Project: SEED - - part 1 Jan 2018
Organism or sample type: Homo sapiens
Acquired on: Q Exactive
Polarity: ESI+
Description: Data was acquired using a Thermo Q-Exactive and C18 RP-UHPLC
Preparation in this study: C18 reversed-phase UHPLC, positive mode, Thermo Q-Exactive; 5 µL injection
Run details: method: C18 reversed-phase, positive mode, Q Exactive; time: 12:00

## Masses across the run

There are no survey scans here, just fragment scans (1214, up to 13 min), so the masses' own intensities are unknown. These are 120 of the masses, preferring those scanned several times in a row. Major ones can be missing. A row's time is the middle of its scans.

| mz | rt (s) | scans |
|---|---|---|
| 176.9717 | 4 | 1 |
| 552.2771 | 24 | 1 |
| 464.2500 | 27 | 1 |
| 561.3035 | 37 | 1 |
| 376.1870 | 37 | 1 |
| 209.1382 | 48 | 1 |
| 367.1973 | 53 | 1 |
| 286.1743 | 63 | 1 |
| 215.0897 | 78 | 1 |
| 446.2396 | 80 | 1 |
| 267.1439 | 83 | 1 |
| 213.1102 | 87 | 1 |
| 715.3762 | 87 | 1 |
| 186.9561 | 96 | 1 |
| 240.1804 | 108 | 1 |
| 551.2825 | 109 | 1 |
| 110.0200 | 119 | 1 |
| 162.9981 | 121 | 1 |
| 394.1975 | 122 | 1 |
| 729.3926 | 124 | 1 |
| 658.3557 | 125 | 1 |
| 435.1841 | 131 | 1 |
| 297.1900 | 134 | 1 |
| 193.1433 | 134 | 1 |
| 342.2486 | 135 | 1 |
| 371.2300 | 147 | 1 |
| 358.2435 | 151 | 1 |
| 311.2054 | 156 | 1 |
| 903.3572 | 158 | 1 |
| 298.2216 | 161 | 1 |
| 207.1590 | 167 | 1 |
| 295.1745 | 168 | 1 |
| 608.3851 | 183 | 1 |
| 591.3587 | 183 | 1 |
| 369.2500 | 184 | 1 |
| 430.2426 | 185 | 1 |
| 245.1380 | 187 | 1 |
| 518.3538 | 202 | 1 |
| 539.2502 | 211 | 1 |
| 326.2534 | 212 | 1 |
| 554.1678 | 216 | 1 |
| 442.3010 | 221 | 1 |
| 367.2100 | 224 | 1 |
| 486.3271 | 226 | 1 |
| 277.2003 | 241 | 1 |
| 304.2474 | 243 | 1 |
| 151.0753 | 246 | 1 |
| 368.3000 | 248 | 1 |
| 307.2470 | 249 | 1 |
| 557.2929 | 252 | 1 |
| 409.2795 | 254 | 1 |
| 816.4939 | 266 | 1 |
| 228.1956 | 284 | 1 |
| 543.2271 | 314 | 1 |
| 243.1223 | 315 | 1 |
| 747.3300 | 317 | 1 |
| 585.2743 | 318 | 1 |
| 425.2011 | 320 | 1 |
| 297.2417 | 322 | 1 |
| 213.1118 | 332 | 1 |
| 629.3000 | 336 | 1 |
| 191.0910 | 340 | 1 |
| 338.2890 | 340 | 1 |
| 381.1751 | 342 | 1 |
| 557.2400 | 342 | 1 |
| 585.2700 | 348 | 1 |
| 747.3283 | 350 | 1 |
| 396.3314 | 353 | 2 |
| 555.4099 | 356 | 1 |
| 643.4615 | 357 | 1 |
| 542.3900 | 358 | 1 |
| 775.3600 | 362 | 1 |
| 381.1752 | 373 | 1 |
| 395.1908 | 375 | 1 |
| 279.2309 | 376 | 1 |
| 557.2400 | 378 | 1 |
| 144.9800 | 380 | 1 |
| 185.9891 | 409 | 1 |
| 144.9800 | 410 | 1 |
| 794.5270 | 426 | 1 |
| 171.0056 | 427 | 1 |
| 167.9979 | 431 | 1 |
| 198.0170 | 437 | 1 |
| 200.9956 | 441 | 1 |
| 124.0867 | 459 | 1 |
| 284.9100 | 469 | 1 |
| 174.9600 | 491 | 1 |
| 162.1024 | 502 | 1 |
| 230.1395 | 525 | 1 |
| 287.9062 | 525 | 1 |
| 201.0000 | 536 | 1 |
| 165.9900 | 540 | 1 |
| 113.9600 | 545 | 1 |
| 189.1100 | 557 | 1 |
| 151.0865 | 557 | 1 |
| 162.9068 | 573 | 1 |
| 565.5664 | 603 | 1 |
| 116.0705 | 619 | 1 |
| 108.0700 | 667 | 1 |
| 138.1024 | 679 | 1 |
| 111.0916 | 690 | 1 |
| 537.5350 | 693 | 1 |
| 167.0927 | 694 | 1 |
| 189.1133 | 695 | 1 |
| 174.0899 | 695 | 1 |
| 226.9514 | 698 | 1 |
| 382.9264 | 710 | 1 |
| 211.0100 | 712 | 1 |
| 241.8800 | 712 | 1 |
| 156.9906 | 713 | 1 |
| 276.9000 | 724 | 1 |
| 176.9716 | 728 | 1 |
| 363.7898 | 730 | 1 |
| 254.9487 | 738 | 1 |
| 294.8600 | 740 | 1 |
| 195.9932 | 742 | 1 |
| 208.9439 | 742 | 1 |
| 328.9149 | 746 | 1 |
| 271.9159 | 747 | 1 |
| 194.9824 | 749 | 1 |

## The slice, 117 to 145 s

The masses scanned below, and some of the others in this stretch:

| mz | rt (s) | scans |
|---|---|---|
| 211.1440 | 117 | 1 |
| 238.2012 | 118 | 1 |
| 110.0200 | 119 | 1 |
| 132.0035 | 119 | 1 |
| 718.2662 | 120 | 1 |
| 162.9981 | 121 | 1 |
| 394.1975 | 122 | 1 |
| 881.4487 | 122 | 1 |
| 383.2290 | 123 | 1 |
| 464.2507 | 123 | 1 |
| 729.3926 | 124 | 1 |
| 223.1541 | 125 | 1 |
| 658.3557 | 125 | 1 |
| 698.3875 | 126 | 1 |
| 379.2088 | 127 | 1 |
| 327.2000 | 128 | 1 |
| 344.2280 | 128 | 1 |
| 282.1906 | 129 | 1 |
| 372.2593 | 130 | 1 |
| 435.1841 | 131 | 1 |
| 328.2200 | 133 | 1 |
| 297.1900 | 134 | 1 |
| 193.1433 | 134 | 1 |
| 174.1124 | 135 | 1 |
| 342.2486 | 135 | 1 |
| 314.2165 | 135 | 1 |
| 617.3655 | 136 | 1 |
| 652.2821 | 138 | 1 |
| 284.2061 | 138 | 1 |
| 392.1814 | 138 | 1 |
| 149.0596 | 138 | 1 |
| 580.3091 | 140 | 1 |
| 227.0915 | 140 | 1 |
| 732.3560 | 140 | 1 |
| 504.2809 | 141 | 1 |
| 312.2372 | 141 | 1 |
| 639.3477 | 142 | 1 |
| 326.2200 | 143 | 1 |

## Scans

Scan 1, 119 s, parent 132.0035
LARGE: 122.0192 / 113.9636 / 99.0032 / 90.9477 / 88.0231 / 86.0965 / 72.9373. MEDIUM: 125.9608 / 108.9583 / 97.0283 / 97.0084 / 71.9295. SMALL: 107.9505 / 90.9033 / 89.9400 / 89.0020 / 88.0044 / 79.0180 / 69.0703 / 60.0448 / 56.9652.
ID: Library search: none. No confident formula.

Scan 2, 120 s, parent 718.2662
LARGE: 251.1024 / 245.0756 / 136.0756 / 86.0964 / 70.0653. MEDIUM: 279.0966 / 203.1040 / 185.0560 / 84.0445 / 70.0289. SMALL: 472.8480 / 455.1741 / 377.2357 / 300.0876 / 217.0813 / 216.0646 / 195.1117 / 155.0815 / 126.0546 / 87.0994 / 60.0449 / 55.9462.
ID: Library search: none. No confident formula. Fragments with one fitting formula: 155.0815 C7H11N2O2+, 136.0756 C8H10NO+, 86.0964 C5H12N+, 84.0445 C4H6NO+, 70.0653 C4H8N+, 70.0289 C3H4NO+, 60.0449 C2H6NO+. Commonly read as 136.0756 (tyrosine immonium), 86.0964 (leucine or isoleucine immonium), 84.0445 (glutamate or glutamine fragment), though other structures fit.

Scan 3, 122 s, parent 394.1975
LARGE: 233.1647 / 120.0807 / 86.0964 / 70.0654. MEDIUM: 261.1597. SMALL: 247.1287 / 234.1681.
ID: [M+H]+ of C19H27N3O6; a weak lead is Ile-Phe-Asp, CCC(C)C(N)C(=O)NC(Cc1ccccc1)C(=O)NC(CC(=O)O)C(=O)O or something close to it. (p = 0.51). Class: Carboxylic acids and derivatives.
Annotated peaks: 261.1597 = C15H21N2O2+ (loss of C4H7NO4); 247.1287 = C10H19N2O5+ (loss of C9H9NO); 233.1647 = C14H21N2O+ (loss of C5H7NO5); 120.0807 = C8H10N+; 86.0964 = C5H12N+; 70.0654 = C4H8N+

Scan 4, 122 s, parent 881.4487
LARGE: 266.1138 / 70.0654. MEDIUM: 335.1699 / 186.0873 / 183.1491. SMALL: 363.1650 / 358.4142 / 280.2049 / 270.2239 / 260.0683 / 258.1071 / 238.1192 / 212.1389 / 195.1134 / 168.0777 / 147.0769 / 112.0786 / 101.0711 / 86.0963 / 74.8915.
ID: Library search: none. No confident formula. Fragments with one fitting formula: 101.0711 C4H9N2O+, 86.0963 C5H12N+, 70.0654 C4H8N+. Commonly read as 70.0654 (proline immonium), though other structures fit.

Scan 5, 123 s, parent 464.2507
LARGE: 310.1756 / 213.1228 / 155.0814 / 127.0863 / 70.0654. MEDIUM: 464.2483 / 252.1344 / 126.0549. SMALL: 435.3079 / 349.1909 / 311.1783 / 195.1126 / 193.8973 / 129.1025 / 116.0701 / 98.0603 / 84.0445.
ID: Likely NCC(=O)N1CCCC1C(=O)N1CCCC1C(=O)N1CCCC1C(=O)N1CCCC1C(=O)O or a close isomer (C22H33N5O6, [M+H]+). (p = 0.75). Class: Polypeptides.
Annotated peaks: 464.2483 = C22H34N5O6+ (precursor); 310.1756 = C15H24N3O4+ (loss of C7H10N2O2); 252.1344 = C12H18N3O3+; 213.1228 = C10H17N2O3+; 195.1126 = C10H15N2O2+; 155.0814 = C7H11N2O2+; 127.0863 = C6H11N2O+; 126.0549 = C6H8NO2+; 116.0701 = C5H10NO2+; 98.0603 = C5H8NO+; 84.0445 = C4H6NO+; 70.0654 = C4H8N+

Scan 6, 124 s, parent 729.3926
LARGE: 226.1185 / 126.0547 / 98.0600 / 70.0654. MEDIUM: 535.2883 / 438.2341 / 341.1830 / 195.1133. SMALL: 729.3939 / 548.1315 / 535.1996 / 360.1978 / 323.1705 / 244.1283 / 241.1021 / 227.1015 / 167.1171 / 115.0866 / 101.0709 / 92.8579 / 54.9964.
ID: C35H53N8O9+; most likely C35H52N8O9 as [M+H]+. No structure assigned. (p = 0.89).
Structure candidates for C35H52N8O9 [M+H]+, most likely first: 0.15 NC(=O)CCC(NC(=O)C1CCCN1C(=O)C1CCCN1C(=O)C1CCCN1C(=O)C1CCCN1C(=O)C1CCCN1)C(=O)N1CCCC1C(=O)O (in silico); 0.85 other
Annotated peaks: 729.3939 = C35H53N8O9+ (precursor); 438.2341 = C20H32N5O6+; 244.1283 = C10H18N3O4+; 226.1185 = C10H16N3O3+; 195.1133 = C10H15N2O2+; 167.1171 = C9H15N2O+; 126.0547 = C6H8NO2+; 115.0866 = C5H11N2O+; 101.0709 = C4H9N2O+; 98.0600 = C5H8NO+; 70.0654 = C4H8N+

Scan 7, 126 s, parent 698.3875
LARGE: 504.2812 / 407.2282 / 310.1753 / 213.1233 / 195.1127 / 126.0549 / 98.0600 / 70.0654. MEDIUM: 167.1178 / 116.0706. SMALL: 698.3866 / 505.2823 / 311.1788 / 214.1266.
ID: [M+H]+ of C35H51N7O8; a weak lead is O=C(O)C1CCCN1C(=O)C1CCCN1C(=O)C1CCCN1C(=O)C1CCCN1C(=O)C1CCCN1C(=O)C1CCCN1C(=O)C1CCCN1 or something close to it. (p = 0.52). Class: Carboxylic acids and derivatives.
Structure candidates for C35H51N7O8 [M+H]+, most likely first: 0.42 O=C(O)C1CCCN1C(=O)C1CCCN1C(=O)C1CCCN1C(=O)C1CCCN1C(=O)C1CCCN1C(=O)C1CCCN1C(=O)C1CCCN1; 0.58 other
Annotated peaks: 698.3866 = C35H52N7O8+ (precursor); 504.2812 = C25H38N5O6+ (loss of C10H14N2O2); 407.2282 = C20H31N4O5+; 310.1753 = C15H24N3O4+; 213.1233 = C10H17N2O3+; 195.1127 = C10H15N2O2+; 167.1178 = C9H15N2O+; 126.0549 = C6H8NO2+; 116.0706 = C5H10NO2+; 98.0600 = C5H8NO+; 70.0654 = C4H8N+

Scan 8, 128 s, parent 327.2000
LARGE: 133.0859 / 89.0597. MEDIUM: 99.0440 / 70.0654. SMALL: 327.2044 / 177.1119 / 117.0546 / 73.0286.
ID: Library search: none. No confident formula. Fragments with one fitting formula: 133.0859 C6H13O3+, 99.0440 C5H7O2+, 89.0597 C4H9O2+, 70.0654 C4H8N+. Commonly read as 133.0859 (polyethylene glycol unit), 89.0597 (polyethylene glycol unit), though other structures fit.

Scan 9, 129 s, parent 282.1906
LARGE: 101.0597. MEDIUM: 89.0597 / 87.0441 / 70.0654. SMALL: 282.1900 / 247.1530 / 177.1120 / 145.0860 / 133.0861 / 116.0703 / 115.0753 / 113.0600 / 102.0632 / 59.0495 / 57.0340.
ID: [M+NH4]+ of C12H24O6; best candidate, uncertain: 18-Crown-6, C1COCCOCCOCCOCCOCCO1. (p = 0.58).
Structure candidates for C12H24O6 [M+NH4]+, most likely first: 0.58 18-Crown-6, C1COCCOCCOCCOCCOCCO1; 0.04 15-methyl-1,4,7,10,13-pentaoxacyclohexadecan-15-ol, CC1(O)COCCOCCOCCOCCOC1; 0.03 CC(=O)CCOCCOCCOCCOCCO; 0.35 other
Annotated peaks: 282.1900 = C12H28NO6+ (precursor); 177.1120 = C8H17O4+ (loss of C4H11NO2); 133.0861 = C6H13O3+ (loss of C6H15NO3); 115.0753 = C6H11O2+; 101.0597 = C5H9O2+; 89.0597 = C4H9O2+ (loss of C8H19NO4); 87.0441 = C4H7O2+; 59.0495 = C3H7O+

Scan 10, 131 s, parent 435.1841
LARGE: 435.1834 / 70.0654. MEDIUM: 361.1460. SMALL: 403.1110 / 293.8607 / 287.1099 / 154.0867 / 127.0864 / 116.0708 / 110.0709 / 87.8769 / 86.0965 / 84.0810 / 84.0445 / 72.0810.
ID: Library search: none. No confident formula. Fragments with one fitting formula: 154.0867 C8H12NO2+, 127.0864 C6H11N2O+, 116.0708 C5H10NO2+, 110.0709 C5H8N3+, 86.0965 C5H12N+, 84.0810 C5H10N+, 84.0445 C4H6NO+, 72.0810 C4H10N+, 70.0654 C4H8N+. Commonly read as 84.0445 (glutamate or glutamine fragment), 70.0654 (proline immonium), though other structures fit.

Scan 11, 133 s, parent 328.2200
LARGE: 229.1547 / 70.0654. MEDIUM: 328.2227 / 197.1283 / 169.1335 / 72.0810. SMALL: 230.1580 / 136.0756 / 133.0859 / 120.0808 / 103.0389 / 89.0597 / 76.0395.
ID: Tentative composition C16H30N3O4+. (p = 0.80).
Structure candidates for C16H29N3O4 [M+H]+, most likely first: 0.13 CCC(C)C(NC(=O)C1CCCN1C(=O)C(N)C(C)C)C(=O)O; 0.11 Diprotin B, CC(C)CC(NC(=O)C1CCCN1C(=O)C(N)C(C)C)C(=O)O; 0.08 Ile-Pro-Val, CCC(C)C(N)C(=O)N1CCCC1C(=O)NC(C(=O)O)C(C)C; 0.68 other
Annotated peaks: 328.2227 = C16H30N3O4+ (precursor); 229.1547 = C11H21N2O3+ (loss of C5H9NO); 197.1283 = C10H17N2O2+ (loss of C6H13NO2); 169.1335 = C9H17N2O+ (loss of C7H13NO3); 136.0756 = C8H10NO+ (loss of C8H20N2O3); 103.0389 = C4H7O3+; 72.0810 = C4H10N+; 70.0654 = C4H8N+

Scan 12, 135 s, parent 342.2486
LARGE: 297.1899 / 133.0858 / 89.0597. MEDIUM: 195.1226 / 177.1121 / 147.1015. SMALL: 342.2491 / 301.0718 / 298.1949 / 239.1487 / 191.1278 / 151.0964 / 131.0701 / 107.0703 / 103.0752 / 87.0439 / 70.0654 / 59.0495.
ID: C15H36NO7+; most likely C15H32O7 as [M+NH4]+. No structure assigned. This scan alone may not settle the call. (p = 0.73).
Structure candidates for C15H32O7 [M+NH4]+, most likely first: 0.10 CC(C)OCCOCCOCCOCCOCCOCCO; 0.03 CCCOCCOCCOCCOCCOCCOCCO; 0.87 other
Annotated peaks: 342.2491 = C15H36NO7+ (precursor); 297.1899 = C13H29O7+ (loss of C2H7N); 239.1487 = C10H23O6+ (loss of C5H13NO); 195.1226 = C8H19O5+ (loss of C7H17NO2); 177.1121 = C8H17O4+; 147.1015 = C7H15O3+; 133.0858 = C6H13O3+; 103.0752 = C5H11O2+; 89.0597 = C4H9O2+; 87.0439 = C4H7O2+; 59.0495 = C3H7O+

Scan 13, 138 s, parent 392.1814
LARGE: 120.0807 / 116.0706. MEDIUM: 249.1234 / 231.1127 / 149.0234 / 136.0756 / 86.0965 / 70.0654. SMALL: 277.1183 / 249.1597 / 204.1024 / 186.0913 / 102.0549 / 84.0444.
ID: Likely Glu-Phe-Pro, NC(CCC(=O)O)C(=O)NC(Cc1ccccc1)C(=O)N1CCCC1C(=O)O or a close isomer (C19H25N3O6, [M+H]+). (p = 0.72). Class: Carboxylic acids and derivatives.
Annotated peaks: 277.1183 = C14H17N2O4+ (loss of C5H9NO2); 249.1597 = C14H21N2O2+ (loss of C5H5NO4); 249.1234 = C13H17N2O3+ (loss of C6H9NO3); 231.1127 = C13H15N2O2+ (loss of C6H11NO4); 186.0913 = C12H12NO+; 149.0234 = C8H5O3+; 136.0756 = C8H10NO+; 120.0807 = C8H10N+; 116.0706 = C5H10NO2+; 102.0549 = C4H8NO2+; 86.0965 = C5H12N+; 84.0444 = C4H6NO+; 70.0654 = C4H8N+

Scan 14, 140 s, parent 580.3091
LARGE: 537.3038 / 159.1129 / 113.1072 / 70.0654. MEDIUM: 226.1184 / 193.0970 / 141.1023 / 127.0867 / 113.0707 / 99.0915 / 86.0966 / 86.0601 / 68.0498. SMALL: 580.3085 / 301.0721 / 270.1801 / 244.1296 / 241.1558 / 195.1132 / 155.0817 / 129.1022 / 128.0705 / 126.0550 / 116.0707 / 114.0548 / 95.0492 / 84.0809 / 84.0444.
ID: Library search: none. No confident formula. Neutral losses: HNCO to 537.3038. Fragments with one fitting formula: 159.1129 C7H15N2O2+, 155.0817 C7H11N2O2+, 141.1023 C7H13N2O+, 128.0705 C6H10NO2+, 127.0867 C6H11N2O+, 126.0550 C6H8NO2+, 114.0548 C5H8NO2+, 113.1072 C6H13N2+, 113.0707 C5H9N2O+, 99.0915 C5H11N2+, 95.0492 C6H7O+, 86.0966 C5H12N+, 86.0601 C4H8NO+, 70.0654 C4H8N+, 68.0498 C4H6N+. Commonly read as 70.0654 (proline immonium), though other structures fit.

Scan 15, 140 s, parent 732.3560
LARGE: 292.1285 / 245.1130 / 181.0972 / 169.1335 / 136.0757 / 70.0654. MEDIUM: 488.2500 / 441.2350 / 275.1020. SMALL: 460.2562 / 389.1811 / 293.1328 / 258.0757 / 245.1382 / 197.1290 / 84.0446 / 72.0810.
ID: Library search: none. No confident formula. Fragments with one fitting formula: 169.1335 C9H17N2O+, 136.0757 C8H10NO+, 70.0654 C4H8N+. Commonly read as 136.0757 (tyrosine immonium), 70.0654 (proline immonium), though other structures fit.

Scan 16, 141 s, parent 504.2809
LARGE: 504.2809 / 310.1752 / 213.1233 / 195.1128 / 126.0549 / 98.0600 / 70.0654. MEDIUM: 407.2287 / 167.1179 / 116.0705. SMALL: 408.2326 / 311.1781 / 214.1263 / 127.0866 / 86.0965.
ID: [M+H]+ of C25H37N5O6; a weak lead is O=C(O)C1CCCN1C(=O)C1CCCN1C(=O)C1CCCN1C(=O)C1CCCN1C(=O)C1CCCN1 or something close to it. (p = 0.53).
Structure candidates for C25H37N5O6 [M+H]+, most likely first: 0.46 O=C(O)C1CCCN1C(=O)C1CCCN1C(=O)C1CCCN1C(=O)C1CCCN1C(=O)C1CCCN1; 0.54 other
Annotated peaks: 504.2809 = C25H38N5O6+ (precursor); 407.2287 = C20H31N4O5+ (loss of C5H7NO); 310.1752 = C15H24N3O4+ (loss of C10H14N2O2); 213.1233 = C10H17N2O3+; 195.1128 = C10H15N2O2+; 167.1179 = C9H15N2O+; 126.0549 = C6H8NO2+; 116.0705 = C5H10NO2+; 98.0600 = C5H8NO+; 86.0965 = C5H12N+; 70.0654 = C4H8N+

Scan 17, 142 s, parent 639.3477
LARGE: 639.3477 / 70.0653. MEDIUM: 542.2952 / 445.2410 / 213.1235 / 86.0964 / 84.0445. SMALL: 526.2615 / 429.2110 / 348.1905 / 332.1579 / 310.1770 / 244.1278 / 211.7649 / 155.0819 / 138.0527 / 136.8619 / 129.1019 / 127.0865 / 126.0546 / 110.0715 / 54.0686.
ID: C31H48N6NaO7+; most likely C31H48N6O7 as [M+Na]+. No structure assigned. This ion alone may not settle the call. (p = 0.84).
Annotated peaks: 639.3477 = C31H48N6NaO7+ (precursor); 526.2615 = C25H37N5NaO6+ (loss of C6H11NO); 213.1235 = C10H17N2O3+; 155.0819 = C7H11N2O2+; 138.0527 = C5H9NNaO2+; 129.1019 = C6H13N2O+; 127.0865 = C6H11N2O+; 126.0546 = C6H8NO2+; 110.0715 = C5H8N3+; 86.0964 = C5H12N+; 84.0445 = C4H6NO+; 70.0653 = C4H8N+

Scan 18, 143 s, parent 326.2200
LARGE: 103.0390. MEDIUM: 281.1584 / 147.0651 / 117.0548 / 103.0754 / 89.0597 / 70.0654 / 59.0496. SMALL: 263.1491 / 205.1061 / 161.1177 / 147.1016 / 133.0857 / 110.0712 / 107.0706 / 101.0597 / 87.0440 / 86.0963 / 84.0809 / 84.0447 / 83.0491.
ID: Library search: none. No confident formula. Fragments with one fitting formula: 117.0548 C5H9O3+, 110.0712 C5H8N3+, 107.0706 C4H11O3+, 103.0754 C5H11O2+, 103.0390 C4H7O3+, 101.0597 C5H9O2+, 89.0597 C4H9O2+, 87.0440 C4H7O2+, 84.0809 C5H10N+, 70.0654 C4H8N+, 59.0496 C3H7O+. Commonly read as 89.0597 (polyethylene glycol unit), 70.0654 (proline immonium), though other structures fit.

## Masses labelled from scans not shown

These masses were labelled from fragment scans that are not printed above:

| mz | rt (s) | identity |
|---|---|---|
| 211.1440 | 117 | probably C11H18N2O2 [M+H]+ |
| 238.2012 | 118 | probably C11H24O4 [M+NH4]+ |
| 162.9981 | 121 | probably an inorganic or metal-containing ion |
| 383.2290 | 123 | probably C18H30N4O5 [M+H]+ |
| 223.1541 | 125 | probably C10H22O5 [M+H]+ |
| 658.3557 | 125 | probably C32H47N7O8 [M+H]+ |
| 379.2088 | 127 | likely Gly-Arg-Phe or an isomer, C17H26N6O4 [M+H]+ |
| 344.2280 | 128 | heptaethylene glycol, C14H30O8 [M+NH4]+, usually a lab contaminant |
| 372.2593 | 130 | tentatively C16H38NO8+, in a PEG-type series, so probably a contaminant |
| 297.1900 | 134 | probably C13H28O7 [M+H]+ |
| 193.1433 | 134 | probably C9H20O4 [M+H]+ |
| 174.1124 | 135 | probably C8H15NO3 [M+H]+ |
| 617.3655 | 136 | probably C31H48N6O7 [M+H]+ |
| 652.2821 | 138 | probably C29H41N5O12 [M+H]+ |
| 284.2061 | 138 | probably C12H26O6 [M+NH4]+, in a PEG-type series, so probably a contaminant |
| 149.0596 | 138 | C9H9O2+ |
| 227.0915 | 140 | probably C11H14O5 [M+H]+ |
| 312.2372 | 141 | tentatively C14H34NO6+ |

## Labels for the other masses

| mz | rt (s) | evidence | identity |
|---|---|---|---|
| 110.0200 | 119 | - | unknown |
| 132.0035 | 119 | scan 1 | unknown |
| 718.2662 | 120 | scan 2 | unknown |
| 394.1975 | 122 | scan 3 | tentatively Ile-Phe-Asp or an isomer, C19H27N3O6 [M+H]+ |
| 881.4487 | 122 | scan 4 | unknown |
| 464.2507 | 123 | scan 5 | likely NCC(=O)N1CCCC1C(=O)N1CCCC1C(=O)N1CCCC1C(=O)N1CCCC1C(=O)O or an isomer, C22H33N5O6 [M+H]+ |
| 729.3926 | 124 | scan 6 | probably C35H52N8O9 [M+H]+ |
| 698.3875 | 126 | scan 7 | tentatively O=C(O)C1CCCN1C(=O)C1CCCN1C(=O)C1CCCN1C(=O)C1CCCN1C(=O)C1CCCN1C(=O)C1CCCN1C(=O)C1CCCN1 or an isomer, C35H51N7O8 [M+H]+ |
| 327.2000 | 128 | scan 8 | unknown |
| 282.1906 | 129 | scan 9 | tentatively 18-Crown-6, C12H24O6 [M+NH4]+, usually a lab contaminant |
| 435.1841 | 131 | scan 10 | unknown |
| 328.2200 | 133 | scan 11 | tentatively C16H30N3O4+ |
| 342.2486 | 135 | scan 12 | probably C15H32O7 [M+NH4]+ |
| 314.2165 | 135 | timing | probably [M+NH4]+ of the molecule that gives 297.1900 (C13H28O7) |
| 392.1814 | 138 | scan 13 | likely Glu-Phe-Pro or an isomer, C19H25N3O6 [M+H]+ |
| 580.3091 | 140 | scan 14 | unknown |
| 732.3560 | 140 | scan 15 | unknown |
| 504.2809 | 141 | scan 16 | tentatively O=C(O)C1CCCN1C(=O)C1CCCN1C(=O)C1CCCN1C(=O)C1CCCN1C(=O)C1CCCN1 or an isomer, C25H37N5O6 [M+H]+ |
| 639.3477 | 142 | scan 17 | probably C31H48N6O7 [M+Na]+ |
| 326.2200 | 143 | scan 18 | unknown |

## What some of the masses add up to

- At 134 s, 2 masses probably come from one molecule, C13H28O7: 297.1900 [M+H]+ and 314.2165 [M+NH4]+.